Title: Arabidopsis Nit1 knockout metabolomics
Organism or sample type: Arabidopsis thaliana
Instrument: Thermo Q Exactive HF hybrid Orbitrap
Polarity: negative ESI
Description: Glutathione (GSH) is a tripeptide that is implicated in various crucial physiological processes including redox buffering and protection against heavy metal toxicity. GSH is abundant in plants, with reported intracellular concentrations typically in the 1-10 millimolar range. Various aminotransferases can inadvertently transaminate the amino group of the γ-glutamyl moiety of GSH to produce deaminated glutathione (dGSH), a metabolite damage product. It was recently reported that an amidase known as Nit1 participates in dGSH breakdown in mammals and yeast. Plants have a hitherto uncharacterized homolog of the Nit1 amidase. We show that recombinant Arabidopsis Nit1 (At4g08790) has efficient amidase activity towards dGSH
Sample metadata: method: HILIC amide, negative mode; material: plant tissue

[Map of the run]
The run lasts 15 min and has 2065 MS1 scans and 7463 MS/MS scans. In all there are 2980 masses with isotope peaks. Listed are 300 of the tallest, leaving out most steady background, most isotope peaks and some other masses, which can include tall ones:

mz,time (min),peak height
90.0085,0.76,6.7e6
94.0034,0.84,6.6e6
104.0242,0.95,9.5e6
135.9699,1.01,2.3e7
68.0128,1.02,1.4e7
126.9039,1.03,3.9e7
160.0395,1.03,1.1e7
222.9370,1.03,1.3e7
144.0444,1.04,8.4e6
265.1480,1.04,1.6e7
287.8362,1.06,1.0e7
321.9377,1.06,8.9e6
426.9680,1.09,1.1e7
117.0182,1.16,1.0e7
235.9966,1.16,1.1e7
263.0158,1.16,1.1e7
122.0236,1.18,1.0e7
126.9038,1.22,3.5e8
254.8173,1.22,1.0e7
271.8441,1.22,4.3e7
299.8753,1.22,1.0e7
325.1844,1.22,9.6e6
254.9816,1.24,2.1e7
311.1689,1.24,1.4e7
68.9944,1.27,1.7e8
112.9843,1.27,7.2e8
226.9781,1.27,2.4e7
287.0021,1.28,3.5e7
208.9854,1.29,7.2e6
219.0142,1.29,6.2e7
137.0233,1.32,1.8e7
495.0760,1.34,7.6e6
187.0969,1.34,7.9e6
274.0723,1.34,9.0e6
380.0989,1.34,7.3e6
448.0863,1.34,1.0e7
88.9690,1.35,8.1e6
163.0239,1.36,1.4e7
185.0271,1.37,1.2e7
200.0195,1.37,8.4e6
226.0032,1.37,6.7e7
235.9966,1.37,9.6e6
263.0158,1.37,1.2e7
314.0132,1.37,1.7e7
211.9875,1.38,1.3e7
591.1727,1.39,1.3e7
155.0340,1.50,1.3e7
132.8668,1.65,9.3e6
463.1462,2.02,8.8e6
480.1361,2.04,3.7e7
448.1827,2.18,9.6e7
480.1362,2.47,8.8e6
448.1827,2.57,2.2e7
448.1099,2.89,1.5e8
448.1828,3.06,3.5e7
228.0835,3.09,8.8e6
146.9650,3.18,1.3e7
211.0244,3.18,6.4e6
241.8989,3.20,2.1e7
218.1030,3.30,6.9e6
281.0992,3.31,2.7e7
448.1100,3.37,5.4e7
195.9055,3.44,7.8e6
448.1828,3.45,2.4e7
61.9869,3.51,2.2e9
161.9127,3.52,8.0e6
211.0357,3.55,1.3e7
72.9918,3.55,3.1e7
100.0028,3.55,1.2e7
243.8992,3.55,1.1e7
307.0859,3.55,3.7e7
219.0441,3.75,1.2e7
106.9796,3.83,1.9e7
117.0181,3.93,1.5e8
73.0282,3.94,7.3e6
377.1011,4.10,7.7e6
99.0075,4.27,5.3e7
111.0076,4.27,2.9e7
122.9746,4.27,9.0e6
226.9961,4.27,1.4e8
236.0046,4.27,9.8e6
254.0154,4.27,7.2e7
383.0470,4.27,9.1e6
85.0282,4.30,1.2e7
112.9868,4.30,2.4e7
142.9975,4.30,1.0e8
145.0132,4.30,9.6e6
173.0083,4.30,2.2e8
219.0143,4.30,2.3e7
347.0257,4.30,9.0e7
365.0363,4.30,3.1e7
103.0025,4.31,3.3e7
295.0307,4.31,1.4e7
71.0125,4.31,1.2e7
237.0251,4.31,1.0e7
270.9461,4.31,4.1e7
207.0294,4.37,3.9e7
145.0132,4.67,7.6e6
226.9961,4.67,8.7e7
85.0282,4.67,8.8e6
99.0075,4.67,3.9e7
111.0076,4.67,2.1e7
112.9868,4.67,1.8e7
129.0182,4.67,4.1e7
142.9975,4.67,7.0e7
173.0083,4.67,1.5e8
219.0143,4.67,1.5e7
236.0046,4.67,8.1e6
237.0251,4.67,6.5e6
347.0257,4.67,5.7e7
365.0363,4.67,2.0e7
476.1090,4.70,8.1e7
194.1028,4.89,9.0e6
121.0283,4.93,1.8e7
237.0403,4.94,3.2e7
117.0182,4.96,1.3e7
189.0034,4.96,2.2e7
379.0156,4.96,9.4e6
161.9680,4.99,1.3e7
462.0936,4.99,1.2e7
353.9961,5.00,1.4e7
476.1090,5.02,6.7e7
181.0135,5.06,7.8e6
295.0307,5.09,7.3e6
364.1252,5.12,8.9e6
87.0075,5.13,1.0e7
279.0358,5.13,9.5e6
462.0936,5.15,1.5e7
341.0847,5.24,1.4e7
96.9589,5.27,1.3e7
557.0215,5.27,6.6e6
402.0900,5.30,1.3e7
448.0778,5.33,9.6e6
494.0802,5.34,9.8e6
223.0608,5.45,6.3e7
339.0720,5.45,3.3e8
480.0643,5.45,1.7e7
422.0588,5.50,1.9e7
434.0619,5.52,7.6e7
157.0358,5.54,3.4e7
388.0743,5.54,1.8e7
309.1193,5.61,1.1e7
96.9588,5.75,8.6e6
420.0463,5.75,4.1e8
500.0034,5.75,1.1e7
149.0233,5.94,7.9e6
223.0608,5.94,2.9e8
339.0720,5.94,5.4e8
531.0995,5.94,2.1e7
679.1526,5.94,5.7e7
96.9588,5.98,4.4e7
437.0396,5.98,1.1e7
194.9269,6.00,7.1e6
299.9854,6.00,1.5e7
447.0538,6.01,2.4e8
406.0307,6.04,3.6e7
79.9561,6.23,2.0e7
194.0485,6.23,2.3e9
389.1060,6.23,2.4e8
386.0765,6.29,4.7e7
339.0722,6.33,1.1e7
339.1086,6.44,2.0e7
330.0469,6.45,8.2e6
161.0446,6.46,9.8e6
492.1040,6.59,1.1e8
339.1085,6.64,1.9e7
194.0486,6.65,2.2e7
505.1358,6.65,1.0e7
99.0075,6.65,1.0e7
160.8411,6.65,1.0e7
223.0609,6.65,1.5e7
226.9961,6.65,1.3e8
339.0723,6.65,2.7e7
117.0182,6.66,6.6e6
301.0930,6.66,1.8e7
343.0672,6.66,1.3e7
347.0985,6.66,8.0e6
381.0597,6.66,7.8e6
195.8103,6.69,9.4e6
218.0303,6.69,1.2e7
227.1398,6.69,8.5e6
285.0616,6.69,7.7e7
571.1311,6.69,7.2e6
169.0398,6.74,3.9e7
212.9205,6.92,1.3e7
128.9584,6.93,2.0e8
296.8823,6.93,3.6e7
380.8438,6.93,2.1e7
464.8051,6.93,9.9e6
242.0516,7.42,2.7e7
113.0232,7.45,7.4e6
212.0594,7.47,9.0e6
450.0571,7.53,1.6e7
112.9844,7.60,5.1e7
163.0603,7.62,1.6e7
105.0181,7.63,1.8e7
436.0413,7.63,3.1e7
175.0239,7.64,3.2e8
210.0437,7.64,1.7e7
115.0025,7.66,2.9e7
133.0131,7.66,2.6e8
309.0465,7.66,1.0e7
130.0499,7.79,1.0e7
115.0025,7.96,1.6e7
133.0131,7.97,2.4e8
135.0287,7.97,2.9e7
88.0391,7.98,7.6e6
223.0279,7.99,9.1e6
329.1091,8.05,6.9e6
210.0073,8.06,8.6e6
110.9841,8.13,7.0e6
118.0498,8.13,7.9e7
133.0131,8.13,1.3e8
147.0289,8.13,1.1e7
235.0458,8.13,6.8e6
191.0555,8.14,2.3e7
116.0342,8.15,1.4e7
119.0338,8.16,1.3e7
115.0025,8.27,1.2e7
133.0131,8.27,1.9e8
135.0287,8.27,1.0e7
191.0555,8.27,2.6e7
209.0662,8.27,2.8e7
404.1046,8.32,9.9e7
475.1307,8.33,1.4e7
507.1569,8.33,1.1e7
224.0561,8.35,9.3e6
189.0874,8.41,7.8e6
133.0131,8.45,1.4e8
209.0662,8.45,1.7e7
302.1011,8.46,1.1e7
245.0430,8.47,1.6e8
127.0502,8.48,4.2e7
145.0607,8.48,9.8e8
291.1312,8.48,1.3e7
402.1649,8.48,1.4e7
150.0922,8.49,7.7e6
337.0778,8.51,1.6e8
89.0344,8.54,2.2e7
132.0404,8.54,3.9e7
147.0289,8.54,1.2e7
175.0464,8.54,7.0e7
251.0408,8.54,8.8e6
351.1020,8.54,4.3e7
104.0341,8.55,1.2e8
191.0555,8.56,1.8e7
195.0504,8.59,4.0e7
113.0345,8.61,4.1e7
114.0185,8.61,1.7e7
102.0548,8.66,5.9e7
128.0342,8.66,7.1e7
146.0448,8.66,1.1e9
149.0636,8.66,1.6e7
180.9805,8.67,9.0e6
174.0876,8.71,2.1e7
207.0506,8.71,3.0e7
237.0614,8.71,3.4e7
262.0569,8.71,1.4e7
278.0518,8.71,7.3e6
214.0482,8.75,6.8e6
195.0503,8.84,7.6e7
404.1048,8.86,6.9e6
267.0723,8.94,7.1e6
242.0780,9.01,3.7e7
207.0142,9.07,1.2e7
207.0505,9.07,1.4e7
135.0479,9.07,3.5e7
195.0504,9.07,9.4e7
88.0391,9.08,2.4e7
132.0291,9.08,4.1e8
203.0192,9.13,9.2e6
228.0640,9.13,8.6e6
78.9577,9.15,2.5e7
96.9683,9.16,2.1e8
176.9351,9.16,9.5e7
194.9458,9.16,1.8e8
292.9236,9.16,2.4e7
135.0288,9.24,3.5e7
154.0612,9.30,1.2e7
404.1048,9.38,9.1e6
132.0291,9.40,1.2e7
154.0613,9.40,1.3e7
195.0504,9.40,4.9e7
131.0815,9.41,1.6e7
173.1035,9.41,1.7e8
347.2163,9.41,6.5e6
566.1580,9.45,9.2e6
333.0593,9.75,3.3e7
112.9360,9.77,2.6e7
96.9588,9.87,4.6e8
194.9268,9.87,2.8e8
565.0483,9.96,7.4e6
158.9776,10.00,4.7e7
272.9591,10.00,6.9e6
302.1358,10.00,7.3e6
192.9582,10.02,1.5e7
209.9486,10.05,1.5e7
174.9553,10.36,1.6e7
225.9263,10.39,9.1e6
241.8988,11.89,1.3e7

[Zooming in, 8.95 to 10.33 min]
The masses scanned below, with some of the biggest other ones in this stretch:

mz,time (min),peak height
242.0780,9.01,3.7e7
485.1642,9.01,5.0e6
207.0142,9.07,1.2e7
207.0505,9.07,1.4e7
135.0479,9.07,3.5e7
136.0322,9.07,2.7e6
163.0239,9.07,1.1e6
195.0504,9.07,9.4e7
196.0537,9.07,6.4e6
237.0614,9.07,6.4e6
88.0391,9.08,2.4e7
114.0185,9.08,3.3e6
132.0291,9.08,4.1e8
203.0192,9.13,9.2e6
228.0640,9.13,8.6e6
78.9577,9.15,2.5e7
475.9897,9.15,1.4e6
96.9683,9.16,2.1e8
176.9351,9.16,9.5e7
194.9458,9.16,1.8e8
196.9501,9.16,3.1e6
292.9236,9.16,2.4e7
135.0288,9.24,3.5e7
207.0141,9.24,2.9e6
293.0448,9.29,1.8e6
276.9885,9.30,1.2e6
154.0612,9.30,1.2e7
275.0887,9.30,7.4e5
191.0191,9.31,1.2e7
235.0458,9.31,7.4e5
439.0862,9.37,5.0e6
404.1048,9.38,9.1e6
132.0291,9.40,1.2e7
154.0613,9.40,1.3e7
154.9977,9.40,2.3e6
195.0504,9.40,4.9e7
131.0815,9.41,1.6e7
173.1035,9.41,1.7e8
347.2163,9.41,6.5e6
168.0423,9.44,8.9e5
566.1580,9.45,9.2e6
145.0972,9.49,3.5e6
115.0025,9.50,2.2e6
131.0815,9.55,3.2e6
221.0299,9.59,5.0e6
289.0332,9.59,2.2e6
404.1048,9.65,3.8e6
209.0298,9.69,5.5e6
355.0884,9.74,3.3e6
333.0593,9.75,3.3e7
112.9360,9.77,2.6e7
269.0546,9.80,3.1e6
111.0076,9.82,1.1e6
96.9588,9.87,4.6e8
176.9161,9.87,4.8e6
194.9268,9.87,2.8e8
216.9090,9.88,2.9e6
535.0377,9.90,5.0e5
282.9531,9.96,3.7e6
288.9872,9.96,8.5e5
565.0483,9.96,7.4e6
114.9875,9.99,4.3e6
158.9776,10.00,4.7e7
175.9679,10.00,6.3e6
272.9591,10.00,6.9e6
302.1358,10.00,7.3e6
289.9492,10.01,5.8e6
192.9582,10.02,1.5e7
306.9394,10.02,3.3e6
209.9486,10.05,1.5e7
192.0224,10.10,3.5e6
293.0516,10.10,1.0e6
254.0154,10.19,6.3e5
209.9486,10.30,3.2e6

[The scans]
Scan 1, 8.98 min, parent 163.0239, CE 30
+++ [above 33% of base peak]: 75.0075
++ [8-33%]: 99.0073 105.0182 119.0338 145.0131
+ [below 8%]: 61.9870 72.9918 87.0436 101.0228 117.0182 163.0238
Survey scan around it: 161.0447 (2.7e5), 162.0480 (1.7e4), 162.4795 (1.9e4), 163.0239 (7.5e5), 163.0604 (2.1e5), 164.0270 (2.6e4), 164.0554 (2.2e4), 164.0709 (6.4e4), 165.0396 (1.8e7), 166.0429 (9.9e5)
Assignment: Precursor ion composition C5H7O6-; no structure assigned.
Peak assignments: 163.0238 = precursor; 145.0131 = C5H5O5- loss of H2O; 119.0338 = C4H7O4- loss of CO2; 105.0182 = C3H5O4- loss of C2H2O2; 101.0228 = C4H5O3- loss of CH2O3; 99.0073 = C4H3O3- loss of CH2O2 + H2O; 75.0075 = C2H3O3- loss of C3H4O3

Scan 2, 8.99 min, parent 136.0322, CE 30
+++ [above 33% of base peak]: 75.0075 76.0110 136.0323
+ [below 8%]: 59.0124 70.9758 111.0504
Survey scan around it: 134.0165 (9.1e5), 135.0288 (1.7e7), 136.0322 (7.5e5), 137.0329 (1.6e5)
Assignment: Tentative composition C4H7O5-. The selected precursor is its M+1 isotope peak.

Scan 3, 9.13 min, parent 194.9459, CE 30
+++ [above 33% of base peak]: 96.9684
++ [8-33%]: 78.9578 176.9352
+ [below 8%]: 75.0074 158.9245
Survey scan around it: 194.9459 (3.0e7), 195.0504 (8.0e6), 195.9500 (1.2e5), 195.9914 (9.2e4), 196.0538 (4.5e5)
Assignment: Reads as inorganic or metal-containing ion. (p = 0.80)

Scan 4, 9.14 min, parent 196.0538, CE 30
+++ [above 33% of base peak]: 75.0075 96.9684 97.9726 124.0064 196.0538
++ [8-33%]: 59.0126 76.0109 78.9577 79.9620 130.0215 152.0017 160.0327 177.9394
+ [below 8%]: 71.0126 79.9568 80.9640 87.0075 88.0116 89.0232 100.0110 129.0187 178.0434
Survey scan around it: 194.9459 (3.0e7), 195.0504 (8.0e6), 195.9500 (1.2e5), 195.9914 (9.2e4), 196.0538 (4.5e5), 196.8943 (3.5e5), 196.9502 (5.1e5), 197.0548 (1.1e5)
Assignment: Composition C6H11O7-; not identified further. The selected precursor is its M+1 isotope peak.

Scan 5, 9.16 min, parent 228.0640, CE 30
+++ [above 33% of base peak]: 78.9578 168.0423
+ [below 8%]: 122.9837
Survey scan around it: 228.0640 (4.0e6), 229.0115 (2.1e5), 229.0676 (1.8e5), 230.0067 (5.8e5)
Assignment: Likely Phosphocholine, C[N+](C)(C)CCOP(=O)([O-])O (C5H14NO4P, [M+HCOO]-). (p = 0.88).
Peak assignments: 168.0423 = C4H11NO4P- loss of C2H4O2; 122.9837 = C2H4O4P- loss of C4H11NO2; 78.9578 = O3P- metaphosphate
Chance of each structure: Phosphocholine, C[N+](C)(C)CCOP(=O)([O-])O as [M+HCOO]- 0.88; Demanyl phosphate, CN(C)CCOP(=O)(O)O as [M+CH3COO]- 0.03; none of these 0.09

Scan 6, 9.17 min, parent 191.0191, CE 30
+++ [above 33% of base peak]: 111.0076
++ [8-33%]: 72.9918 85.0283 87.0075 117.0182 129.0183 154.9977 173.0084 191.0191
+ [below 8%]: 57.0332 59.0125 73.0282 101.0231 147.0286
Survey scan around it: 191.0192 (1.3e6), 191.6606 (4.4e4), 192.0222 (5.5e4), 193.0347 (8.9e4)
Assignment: Likely Citric acid, O=C(O)CC(O)(CC(=O)O)C(=O)O or a close isomer (C6H8O7, [M-H]-). (p = 0.80).
Peak assignments: 191.0191 = precursor; 173.0084 = C6H5O6- loss of H2O; 129.0183 = C5H5O4- loss of CH2O3; 117.0182 = C4H5O4- loss of C2H2O3; 111.0076 = C5H3O3- loss of CH4O4; 87.0075 = C3H3O3- loss of C3H4O4; 85.0283 = C4H5O2- loss of C2H2O5; 73.0282 = C3H5O2- loss of C3H2O5; 72.9918 = C2HO3- loss of C4H6O4
Chance of each structure for C6H8O7 [M-H]-: Citric acid, O=C(O)CC(O)(CC(=O)O)C(=O)O 0.45; none of these 0.55

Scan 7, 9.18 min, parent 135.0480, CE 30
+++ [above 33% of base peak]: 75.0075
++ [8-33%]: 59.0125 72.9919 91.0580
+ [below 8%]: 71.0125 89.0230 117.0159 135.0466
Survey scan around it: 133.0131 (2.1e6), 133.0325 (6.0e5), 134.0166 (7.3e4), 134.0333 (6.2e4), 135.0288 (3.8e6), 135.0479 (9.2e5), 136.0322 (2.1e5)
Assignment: By mass alone: 59.0125 C2H3O2-. No confident formula. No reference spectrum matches. The spectrum may be mixed.

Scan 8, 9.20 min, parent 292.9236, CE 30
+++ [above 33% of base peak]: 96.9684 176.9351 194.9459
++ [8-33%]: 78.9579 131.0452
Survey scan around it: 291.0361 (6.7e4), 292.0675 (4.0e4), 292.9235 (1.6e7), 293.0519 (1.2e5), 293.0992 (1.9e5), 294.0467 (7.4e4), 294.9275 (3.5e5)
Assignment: Reads as inorganic or metal-containing ion. (p = 0.80)

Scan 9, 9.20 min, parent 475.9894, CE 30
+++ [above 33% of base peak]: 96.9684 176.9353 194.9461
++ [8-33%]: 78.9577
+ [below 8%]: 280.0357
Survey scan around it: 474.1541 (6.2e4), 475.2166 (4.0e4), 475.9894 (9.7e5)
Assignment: Reads as inorganic or metal-containing ion. (p = 0.80)

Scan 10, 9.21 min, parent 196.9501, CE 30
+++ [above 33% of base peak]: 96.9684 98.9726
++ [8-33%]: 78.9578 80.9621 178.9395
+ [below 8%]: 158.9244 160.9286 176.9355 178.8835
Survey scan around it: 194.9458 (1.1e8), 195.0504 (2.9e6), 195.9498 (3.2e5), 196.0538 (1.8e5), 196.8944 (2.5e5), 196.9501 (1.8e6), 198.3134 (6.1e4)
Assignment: Reads as inorganic or metal-containing ion. (p = 0.80)

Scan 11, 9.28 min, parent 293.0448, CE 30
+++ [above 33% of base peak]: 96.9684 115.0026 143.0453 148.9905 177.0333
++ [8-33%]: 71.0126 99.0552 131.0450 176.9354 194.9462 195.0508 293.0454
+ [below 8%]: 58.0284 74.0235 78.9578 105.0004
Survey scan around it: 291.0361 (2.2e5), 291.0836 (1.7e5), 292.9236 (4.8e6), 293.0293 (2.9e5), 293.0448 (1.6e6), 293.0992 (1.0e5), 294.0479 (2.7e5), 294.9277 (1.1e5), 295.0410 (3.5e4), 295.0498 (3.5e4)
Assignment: C9H13N2O7S-; most likely C9H14N2O7S as [M-H]-. No structure assigned. (p = 0.99).
Peak assignments: 293.0454 = precursor; 194.9462 = C3HNO7S-•; 177.0333 = C5H9N2O3S- loss of C4H4O4; 148.9905 = C4H5O4S- loss of C5H8N2O3; 143.0453 = C5H7N2O3- loss of C4H6O4S; 131.0450 = C4H7N2O3- loss of C5H6O4S; 115.0026 = C4H3O4- loss of C5H10N2O3S; 105.0004 = C3H5O2S- loss of C6H8N2O5; 99.0552 = C4H7N2O- loss of C5H6O6S; 74.0235 = C2H4NO2-; 71.0126 = C3H3O2-; 58.0284 = C2H4NO-
Chance of each structure for C9H14N2O7S [M-H]-: NC(CSC(CC(=O)O)C(=O)O)C(=O)NCC(=O)O (in silico) 0.22; none of these 0.78

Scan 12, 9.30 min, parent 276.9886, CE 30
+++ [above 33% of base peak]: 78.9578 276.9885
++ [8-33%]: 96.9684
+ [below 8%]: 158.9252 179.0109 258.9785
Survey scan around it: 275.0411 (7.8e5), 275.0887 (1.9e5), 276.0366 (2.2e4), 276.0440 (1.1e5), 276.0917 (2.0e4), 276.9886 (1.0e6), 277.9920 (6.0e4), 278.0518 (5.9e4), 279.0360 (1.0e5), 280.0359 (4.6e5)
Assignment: Putatively 3-Methyl-1,2,3,4-tetrahydroxybutane-1,3-cyclic bisphosphate (C5H12O9P2, [M-H]-): CC1(CO)OP(=O)(O)OP(=O)(O)OCC1O.
Peak assignments: 276.9885 = precursor; 179.0109 = C5H8O5P- loss of H3PO4; 96.9684 = H2O4P- dihydrogen phosphate; 78.9578 = O3P- metaphosphate

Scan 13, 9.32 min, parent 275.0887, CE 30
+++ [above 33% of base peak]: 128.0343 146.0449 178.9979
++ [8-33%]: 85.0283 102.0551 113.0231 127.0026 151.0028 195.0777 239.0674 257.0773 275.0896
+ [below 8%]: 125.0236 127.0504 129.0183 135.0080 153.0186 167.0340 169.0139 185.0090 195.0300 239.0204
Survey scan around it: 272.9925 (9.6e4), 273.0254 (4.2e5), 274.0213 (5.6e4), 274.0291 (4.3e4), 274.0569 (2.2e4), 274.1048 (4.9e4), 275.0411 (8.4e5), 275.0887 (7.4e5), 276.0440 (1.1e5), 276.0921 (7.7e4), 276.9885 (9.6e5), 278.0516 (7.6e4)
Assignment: Composition C10H15N2O7-; not identified further. (p = 1.00).
Peak assignments: 257.0773 = C10H13N2O6- loss of H2O; 169.0139 = C7H5O5- loss of C3H10N2O2; 167.0340 = C8H7O4- loss of C2H8N2O3; 153.0186 = C7H5O4- loss of C3H10N2O3; 146.0449 = C5H8NO4- loss of C5H7NO3; 129.0183 = C5H5O4- loss of C5H10N2O3; 128.0343 = C5H6NO3- loss of C5H9NO4; 127.0504 = C5H7N2O2- loss of C5H8O5; 127.0026 = C5H3O4- loss of C5H12N2O3; 125.0236 = C6H5O3- loss of C4H10N2O4; 113.0231 = C5H5O3- loss of C5H10N2O4; 102.0551 = C4H8NO2- loss of C6H7NO5; 85.0283 = C4H5O2- loss of C6H10N2O5

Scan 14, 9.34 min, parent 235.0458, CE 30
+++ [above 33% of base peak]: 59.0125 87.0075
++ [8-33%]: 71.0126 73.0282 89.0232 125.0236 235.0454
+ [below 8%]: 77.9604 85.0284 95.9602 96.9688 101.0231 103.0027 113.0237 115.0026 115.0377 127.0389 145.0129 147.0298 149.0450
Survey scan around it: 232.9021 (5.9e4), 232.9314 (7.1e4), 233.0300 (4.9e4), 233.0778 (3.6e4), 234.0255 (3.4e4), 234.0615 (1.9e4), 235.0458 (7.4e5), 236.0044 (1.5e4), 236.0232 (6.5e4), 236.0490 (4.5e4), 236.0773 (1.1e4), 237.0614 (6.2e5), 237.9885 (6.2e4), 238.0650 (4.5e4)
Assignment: C8H11O8-; most likely C8H12O8 as [M-H]-. No structure assigned. (p = 0.83).
Peak assignments: 235.0454 = precursor; 125.0236 = C6H5O3- loss of C2H6O5; 115.0026 = C4H3O4- loss of C4H8O4; 89.0232 = C3H5O3- loss of C5H6O5; 87.0075 = C3H3O3- loss of C5H8O5; 85.0284 = C4H5O2- loss of C4H6O6; 73.0282 = C3H5O2- loss of C5H6O6; 71.0126 = C3H3O2- loss of C5H8O6; 59.0125 = C2H3O2- loss of C6H8O6
Chance of each structure for C8H12O8 [M-H]-: 6-acetyloxy-glucuronic acid, CC(=O)OC1OC(C(=O)O)C(O)C(O)C1O 0.06; 6-deoxy-manno-oct-7-ulosuronic acid, O=CC(O)C1OC(O)(C(=O)O)CC(O)C1O 0.05; none of these 0.89

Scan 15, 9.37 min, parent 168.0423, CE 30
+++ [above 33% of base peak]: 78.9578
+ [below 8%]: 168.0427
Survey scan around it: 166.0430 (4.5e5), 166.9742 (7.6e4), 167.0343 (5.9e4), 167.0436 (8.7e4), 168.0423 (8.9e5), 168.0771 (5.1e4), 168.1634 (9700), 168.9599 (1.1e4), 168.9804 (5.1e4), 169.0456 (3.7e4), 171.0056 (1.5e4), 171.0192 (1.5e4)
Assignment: C4H11NO4P-; most likely C4H12NO4P as [M-H]-. No structure assigned. (p = 0.99).
Peak assignments: 168.0427 = precursor; 78.9578 = O3P- loss of C4H11NO
Chance of each structure for C4H12NO4P [M-H]-: Demanyl phosphate, CN(C)CCOP(=O)(O)O 0.41; (2-amino-2-methylpropyl) dihydrogen phosphate, CC(C)(N)COP(=O)(O)O 0.06; none of these 0.53

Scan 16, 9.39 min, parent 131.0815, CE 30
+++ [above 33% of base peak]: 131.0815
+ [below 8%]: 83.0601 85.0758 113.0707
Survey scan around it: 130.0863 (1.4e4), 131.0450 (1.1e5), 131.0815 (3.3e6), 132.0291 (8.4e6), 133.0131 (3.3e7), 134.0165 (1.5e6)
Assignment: Composition C5H11N2O2-; not identified further. (p = 1.00). Class: Carboxylic acids and derivatives.
Peak assignments: 131.0815 = precursor; 113.0707 = C5H9N2O- loss of H2O; 85.0758 = C4H9N2- loss of CH2O2; 83.0601 = C4H7N2- loss of CH4O2

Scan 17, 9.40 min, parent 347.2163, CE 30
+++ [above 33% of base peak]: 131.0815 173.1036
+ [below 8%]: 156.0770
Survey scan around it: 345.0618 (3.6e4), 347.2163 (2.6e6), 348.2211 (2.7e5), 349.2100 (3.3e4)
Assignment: Composition C12H27N8O4-; not identified further. (p = 1.00).
Peak assignments: 173.1036 = C6H13N4O2- loss of C6H14N4O2; 156.0770 = C6H10N3O2- loss of C6H17N5O2; 131.0815 = C5H11N2O2-

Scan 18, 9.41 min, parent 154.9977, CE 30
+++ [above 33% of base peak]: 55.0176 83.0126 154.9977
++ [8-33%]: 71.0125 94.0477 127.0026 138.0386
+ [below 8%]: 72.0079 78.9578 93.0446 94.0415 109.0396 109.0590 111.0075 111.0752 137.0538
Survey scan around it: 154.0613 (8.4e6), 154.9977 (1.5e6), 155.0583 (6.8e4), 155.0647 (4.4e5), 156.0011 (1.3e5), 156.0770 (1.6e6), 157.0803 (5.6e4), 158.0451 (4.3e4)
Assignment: Tentative composition C6H3O5-. The call may need more than this one scan. (p = 0.63).
Peak assignments: 154.9977 = precursor; 127.0026 = C5H3O4- loss of CO; 83.0126 = C4H3O2- loss of C2O3; 71.0125 = C3H3O2- loss of C3O3; 55.0176 = C3H3O- loss of C3O4

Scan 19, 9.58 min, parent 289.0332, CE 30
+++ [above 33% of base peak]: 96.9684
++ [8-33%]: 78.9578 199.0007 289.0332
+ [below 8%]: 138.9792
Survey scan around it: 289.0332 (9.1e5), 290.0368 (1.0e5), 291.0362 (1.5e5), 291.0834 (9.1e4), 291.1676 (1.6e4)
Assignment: C7H14O10P-; most likely C7H15O10P as [M-H]-. No structure assigned. (p = 0.98).
Peak assignments: 289.0332 = precursor; 199.0007 = C4H8O7P- loss of C3H6O3; 138.9792 = C2H4O5P- loss of C5H10O5; 96.9684 = H2O4P- loss of C7H12O6; 78.9578 = O3P-
Chance of each structure for C7H15O10P [M-H]-: O=CC(O)C(O)C(O)C(O)C(O)COP(=O)(O)O 0.11; O=P(O)(O)OCC1OC(O)(CO)C(O)C(O)C1O 0.06; none of these 0.83

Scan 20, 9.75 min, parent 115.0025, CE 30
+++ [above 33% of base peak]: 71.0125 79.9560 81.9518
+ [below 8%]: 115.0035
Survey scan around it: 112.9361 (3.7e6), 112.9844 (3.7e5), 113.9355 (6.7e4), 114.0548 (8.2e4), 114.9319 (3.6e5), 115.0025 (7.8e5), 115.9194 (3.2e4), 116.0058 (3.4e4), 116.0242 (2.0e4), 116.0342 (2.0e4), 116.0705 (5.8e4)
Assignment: Composition C4H3O4-; not identified further. (p = 0.91).
Peak assignments: 115.0035 = precursor; 71.0125 = C3H3O2- loss of CO2

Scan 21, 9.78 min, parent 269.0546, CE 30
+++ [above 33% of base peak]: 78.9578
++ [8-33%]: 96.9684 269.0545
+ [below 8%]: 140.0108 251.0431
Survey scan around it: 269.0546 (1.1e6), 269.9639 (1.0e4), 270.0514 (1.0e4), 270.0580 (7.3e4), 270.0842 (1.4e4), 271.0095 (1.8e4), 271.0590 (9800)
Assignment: C7H14N2O7P-; most likely C7H15N2O7P as [M-H]-. No structure assigned. (p = 0.99). Class: Carboxylic acids and derivatives.
Peak assignments: 269.0545 = precursor; 140.0108 = C2H7NO4P- loss of C5H7NO3; 96.9684 = H2O4P- loss of C7H12N2O3; 78.9578 = O3P- loss of C7H14N2O4
Chance of each structure for C7H15N2O7P [M-H]-: NC(CCC(=O)NCCOP(=O)(O)O)C(=O)O (in silico) 0.18; none of these 0.82

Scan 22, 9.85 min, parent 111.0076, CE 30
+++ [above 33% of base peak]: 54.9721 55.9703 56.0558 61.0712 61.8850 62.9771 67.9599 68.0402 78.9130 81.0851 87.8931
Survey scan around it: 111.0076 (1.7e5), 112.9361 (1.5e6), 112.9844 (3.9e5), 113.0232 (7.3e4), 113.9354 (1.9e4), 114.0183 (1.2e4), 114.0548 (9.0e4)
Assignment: Reads as inorganic or metal-containing ion. (p = 0.65)

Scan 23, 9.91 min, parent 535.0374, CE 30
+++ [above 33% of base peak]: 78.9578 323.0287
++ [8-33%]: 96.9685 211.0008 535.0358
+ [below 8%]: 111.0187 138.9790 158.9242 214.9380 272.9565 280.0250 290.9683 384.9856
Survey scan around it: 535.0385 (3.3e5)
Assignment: Neutral formula C14H22N2O16P2 ([M-H]-); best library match UDP-xylose, SMILES O=c1ccn(C2OC(COP(=O)(O)OP(=O)(O)OC3OCC(O)C(O)C3O)C(O)C2O)c(=O)[nH]1. No standard was run, so an isomer is possible.
Peak assignments: 535.0358 = precursor; 323.0287 = C7H17O10P2-; 138.9790 = C2H4O5P-; 111.0187 = C4H3N2O2-; 96.9685 = H2O4P-; 78.9578 = O3P-

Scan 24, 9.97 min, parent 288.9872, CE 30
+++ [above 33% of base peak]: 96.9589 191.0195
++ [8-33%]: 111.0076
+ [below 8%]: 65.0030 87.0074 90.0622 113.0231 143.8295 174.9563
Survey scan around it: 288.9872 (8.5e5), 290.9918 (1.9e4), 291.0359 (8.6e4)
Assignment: Composition C6H9O11S-; not identified further. (p = 0.98).
Peak assignments: 111.0076 = C5H3O3-; 96.9589 = HO4S- loss of C6H8O7; 87.0074 = C3H3O3-

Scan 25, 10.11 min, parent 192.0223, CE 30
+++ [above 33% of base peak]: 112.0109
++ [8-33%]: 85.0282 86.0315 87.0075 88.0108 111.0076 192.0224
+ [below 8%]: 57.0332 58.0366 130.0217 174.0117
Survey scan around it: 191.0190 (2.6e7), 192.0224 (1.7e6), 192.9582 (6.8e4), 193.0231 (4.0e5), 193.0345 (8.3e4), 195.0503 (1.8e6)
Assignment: No confident formula. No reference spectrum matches.

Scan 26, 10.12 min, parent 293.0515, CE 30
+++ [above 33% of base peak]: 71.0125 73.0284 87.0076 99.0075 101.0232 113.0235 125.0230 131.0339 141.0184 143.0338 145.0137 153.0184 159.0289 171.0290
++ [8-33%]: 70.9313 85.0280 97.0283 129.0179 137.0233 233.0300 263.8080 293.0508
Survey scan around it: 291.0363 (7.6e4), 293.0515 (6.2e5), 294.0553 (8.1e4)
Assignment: Tentative composition C10H13O10-. (p = 0.87).
Peak assignments: 293.0508 = precursor; 171.0290 = C7H7O5- loss of C3H6O5; 159.0289 = C6H7O5- loss of C4H6O5; 153.0184 = C7H5O4- loss of C3H8O6; 145.0137 = C5H5O5- loss of C5H8O5; 143.0338 = C6H7O4- loss of C4H6O6; 141.0184 = C6H5O4- loss of C4H8O6; 137.0233 = C7H5O3- loss of C3H8O7; 131.0339 = C5H7O4- loss of C5H6O6; 129.0179 = C5H5O4- loss of C5H8O6; 125.0230 = C6H5O3- loss of C4H8O7; 113.0235 = C5H5O3- loss of C5H8O7; 101.0232 = C4H5O3- loss of C6H8O7; 99.0075 = C4H3O3- loss of C6H10O7; 97.0283 = C5H5O2- loss of C5H8O8; 87.0076 = C3H3O3-; 85.0280 = C4H5O2-; 73.0284 = C3H5O2-; 71.0125 = C3H3O2-

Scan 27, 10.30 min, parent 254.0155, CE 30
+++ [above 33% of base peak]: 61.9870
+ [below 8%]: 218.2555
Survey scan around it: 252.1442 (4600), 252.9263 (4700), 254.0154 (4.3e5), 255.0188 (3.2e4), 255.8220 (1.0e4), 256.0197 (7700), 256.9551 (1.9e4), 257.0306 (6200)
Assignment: Reads as inorganic or metal-containing ion. (p = 0.65)

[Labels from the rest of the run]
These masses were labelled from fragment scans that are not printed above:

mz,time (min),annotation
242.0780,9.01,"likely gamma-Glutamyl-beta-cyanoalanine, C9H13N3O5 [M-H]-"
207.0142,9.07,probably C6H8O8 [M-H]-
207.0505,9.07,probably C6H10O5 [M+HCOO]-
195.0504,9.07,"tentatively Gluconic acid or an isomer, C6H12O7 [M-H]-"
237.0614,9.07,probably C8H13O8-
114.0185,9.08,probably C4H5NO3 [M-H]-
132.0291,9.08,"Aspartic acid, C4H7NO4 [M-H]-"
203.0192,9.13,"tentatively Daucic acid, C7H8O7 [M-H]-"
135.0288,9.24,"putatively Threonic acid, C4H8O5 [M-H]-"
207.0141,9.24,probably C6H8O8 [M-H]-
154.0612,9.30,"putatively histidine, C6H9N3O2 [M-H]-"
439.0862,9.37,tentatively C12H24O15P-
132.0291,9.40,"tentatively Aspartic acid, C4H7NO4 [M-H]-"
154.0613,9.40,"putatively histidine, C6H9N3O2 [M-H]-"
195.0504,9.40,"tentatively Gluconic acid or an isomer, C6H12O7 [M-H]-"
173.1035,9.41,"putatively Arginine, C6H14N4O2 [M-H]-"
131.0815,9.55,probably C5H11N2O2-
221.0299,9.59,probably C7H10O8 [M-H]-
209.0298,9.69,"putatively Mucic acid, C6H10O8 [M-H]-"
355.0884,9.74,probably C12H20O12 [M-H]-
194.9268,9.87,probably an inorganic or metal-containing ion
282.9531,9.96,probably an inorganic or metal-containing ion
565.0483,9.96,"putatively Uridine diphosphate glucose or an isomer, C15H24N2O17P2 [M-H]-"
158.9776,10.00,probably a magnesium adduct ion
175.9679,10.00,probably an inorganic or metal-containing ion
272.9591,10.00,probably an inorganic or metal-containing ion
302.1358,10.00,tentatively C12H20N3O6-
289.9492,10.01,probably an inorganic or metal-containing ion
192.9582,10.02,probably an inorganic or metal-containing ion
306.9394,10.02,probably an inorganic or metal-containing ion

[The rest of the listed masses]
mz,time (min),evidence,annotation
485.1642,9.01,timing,probably [2M-H]- of the molecule that gives 242.0780 (likely gamma-Glutamyl-beta-cyanoalanine)
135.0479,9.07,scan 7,unassigned
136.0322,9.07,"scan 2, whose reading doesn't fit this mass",unassigned
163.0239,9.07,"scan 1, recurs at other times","C5H7O6- (perhaps background, or a peak's tail)"
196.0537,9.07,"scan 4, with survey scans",probably an isotope peak of 195.0504
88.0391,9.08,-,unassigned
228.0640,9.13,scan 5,"likely Phosphocholine, C5H14NO4P [M+HCOO]-"
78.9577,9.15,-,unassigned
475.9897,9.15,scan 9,probably an inorganic or metal-containing ion
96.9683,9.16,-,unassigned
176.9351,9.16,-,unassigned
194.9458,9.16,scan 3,probably an inorganic or metal-containing ion
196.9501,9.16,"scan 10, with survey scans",probably an isotope peak of 194.9458
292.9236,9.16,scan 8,probably an inorganic or metal-containing ion
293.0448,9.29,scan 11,probably C9H14N2O7S [M-H]-
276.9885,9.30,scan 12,"putatively 3-Methyl-1,2,3,4-tetrahydroxybutane-1,3-cyclic bisphosphate, C5H12O9P2 [M-H]-"
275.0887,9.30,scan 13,C10H15N2O7-
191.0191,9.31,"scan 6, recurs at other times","likely Citric acid or an isomer, C6H8O7 [M-H]- (perhaps background, or a peak's tail)"
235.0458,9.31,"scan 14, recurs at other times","probably C8H12O8 [M-H]- (perhaps background, or a peak's tail)"
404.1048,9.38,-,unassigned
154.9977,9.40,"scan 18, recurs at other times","tentatively C6H3O5- (perhaps background, or a peak's tail)"
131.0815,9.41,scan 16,C5H11N2O2-
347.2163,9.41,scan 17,C12H27N8O4-
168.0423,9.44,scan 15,probably C4H12NO4P [M-H]-
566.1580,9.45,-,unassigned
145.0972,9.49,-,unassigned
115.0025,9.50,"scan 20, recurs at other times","C4H3O4- (perhaps background, or a peak's tail)"
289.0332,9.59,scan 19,probably C7H15O10P [M-H]-
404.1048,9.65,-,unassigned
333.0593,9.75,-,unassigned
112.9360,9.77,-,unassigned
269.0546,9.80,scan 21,probably C7H15N2O7P [M-H]-
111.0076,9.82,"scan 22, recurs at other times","probably an inorganic or metal-containing ion (perhaps background, or a peak's tail)"
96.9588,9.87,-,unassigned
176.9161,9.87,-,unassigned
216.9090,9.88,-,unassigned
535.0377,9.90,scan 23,"putatively UDP-xylose or an isomer, C14H22N2O16P2 [M-H]-"
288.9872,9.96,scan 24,C6H9O11S-
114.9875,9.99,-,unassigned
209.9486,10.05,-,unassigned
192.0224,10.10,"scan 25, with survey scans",probably an isotope peak of 191.0190
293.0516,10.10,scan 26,tentatively C10H13O10-
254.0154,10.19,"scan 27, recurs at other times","probably an inorganic or metal-containing ion (perhaps background, or a peak's tail)"
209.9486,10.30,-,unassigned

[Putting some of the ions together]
- At 9.01 min, 2 masses probably come from one molecule, likely gamma-Glutamyl-beta-cyanoalanine (C9H13N3O5): 242.0780 [M-H]- and 485.1642 [2M-H]-.